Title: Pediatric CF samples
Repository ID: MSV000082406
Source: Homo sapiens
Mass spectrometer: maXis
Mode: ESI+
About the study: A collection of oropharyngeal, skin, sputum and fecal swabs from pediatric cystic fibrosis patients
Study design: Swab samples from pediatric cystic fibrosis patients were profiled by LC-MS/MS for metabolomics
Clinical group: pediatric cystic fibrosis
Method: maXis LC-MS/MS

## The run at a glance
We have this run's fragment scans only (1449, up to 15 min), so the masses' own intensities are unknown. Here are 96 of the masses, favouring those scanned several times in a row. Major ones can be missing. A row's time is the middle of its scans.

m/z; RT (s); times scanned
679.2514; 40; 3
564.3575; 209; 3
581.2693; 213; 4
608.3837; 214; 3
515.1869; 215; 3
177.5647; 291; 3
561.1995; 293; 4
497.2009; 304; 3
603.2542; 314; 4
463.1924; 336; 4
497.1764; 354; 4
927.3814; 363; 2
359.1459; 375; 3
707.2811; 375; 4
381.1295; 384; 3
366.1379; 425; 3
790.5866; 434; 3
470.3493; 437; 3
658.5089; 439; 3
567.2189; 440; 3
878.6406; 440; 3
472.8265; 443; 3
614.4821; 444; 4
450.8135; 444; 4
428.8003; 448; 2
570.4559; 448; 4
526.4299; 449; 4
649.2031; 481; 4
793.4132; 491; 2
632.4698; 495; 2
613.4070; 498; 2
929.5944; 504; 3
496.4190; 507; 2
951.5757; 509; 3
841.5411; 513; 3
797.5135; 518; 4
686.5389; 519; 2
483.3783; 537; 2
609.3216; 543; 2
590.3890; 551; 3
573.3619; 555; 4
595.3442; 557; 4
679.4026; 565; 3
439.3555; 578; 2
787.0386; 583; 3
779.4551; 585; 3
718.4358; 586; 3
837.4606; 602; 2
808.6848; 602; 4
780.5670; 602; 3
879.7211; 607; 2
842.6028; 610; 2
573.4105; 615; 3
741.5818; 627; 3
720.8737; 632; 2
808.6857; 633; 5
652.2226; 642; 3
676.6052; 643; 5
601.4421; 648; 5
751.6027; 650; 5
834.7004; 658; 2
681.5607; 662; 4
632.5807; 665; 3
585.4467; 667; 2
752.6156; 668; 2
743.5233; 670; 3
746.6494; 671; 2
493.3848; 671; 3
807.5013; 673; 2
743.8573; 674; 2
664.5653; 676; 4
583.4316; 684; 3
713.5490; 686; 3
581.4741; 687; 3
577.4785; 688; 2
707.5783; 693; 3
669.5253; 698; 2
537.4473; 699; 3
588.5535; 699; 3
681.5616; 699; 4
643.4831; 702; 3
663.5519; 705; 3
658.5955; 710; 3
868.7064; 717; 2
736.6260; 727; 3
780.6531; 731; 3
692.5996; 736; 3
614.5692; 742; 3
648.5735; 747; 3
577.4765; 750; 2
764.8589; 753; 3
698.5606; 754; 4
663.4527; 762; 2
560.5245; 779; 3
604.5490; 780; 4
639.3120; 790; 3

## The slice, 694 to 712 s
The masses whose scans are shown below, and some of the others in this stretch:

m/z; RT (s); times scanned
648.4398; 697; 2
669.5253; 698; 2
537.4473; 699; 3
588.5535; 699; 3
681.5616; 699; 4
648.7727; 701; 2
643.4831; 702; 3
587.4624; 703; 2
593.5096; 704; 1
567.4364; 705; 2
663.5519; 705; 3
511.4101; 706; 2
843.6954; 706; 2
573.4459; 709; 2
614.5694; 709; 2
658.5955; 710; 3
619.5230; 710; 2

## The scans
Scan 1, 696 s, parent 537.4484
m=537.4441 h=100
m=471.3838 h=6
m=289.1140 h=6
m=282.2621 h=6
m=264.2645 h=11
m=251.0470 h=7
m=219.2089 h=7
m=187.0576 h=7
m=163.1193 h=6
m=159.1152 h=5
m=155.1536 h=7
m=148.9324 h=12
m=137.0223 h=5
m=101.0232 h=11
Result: Best ion formula, uncertain: C31H62NaO5+. This ion alone may not settle the call.

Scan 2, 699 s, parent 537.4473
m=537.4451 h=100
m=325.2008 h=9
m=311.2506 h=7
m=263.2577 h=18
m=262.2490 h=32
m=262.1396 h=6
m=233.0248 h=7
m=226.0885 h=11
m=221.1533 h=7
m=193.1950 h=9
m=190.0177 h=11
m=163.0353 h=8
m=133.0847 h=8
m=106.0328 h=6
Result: Ion formula C31H62NaO5+; adduct and structure open. This ion alone may not settle the call.

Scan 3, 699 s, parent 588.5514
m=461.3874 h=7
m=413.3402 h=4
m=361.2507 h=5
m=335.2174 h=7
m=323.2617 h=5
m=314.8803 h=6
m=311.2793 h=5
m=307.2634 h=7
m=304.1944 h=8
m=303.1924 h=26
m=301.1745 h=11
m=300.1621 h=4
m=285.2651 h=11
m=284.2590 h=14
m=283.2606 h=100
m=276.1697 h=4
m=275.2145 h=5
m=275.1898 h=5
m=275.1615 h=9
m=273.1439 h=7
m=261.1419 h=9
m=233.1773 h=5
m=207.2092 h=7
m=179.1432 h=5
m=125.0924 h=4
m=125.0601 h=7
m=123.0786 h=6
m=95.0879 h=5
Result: Best ion formula, uncertain: C35H74NO5+. A better scan would help confirm this.

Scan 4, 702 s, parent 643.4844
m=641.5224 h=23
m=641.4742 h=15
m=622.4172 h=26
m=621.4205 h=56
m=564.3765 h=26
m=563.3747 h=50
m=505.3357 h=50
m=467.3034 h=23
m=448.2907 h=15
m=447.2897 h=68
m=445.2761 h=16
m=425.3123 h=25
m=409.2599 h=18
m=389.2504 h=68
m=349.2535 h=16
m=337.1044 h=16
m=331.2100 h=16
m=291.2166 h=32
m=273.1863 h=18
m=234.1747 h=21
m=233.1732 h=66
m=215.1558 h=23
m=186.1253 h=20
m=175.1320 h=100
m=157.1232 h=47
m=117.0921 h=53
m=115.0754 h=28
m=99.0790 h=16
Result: Fragments with one fitting formula: 115.0754 C6H11O2+. Formula: undetermined. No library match.

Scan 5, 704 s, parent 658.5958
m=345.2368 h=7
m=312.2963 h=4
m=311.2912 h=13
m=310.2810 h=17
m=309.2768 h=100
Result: Best ion formula, uncertain: C39H80NO6+.
Peaks:
m/z 309.2768 C20H37O2+
Structure candidates for C39H76O6 [M+NH4]+, most likely first:
CCCCCCCCC=CCCCCCCCC(=O)OCCOCCOCCOCCOCCCCCCCCCCCCC (in silico) (0.15)
other (0.85)

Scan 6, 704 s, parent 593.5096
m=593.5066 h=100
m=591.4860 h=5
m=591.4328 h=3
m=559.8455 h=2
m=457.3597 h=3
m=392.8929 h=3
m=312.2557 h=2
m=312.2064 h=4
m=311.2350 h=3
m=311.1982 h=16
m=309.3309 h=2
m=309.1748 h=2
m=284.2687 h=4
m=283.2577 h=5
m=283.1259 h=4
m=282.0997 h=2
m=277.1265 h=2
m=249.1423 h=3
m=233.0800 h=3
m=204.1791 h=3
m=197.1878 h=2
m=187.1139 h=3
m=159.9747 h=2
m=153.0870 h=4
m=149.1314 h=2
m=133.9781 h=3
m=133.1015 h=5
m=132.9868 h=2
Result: Best ion formula, uncertain: C35H70NaO5+. This ion alone may not settle the call.

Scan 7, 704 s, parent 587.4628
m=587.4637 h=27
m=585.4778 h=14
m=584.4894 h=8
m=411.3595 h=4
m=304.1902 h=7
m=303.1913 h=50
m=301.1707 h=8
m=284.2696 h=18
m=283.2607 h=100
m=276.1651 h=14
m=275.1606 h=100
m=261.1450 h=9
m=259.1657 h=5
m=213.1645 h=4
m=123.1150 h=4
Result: Ion formula C37H63O5+; adduct and structure open. A better scan would help confirm this. Some main peaks are unassigned, so the spectrum may be mixed.

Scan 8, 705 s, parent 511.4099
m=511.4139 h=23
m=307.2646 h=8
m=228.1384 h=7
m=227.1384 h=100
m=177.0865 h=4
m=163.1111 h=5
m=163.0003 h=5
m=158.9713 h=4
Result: Ranked ion formulas (unconfirmed): C29H55N2O5+ 0.11. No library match.

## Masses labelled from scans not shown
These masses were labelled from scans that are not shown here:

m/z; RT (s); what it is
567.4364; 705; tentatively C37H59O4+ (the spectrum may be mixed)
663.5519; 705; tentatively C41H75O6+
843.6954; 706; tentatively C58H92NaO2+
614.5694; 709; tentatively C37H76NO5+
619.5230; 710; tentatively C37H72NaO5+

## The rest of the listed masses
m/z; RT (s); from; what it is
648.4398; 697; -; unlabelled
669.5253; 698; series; probably an ethoxylated polymer, in a series with steps of C2H4O
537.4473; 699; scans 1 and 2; tentatively C31H62NaO5+, in a PEG-type series, so probably a contaminant
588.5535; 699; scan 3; tentatively C35H74NO5+
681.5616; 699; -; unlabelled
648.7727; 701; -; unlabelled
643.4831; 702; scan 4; unlabelled
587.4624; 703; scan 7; probably C37H63O5+ (the spectrum may be mixed)
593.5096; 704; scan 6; tentatively C35H70NaO5+
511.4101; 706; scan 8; unlabelled
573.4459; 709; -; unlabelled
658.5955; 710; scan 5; tentatively C39H80NO6+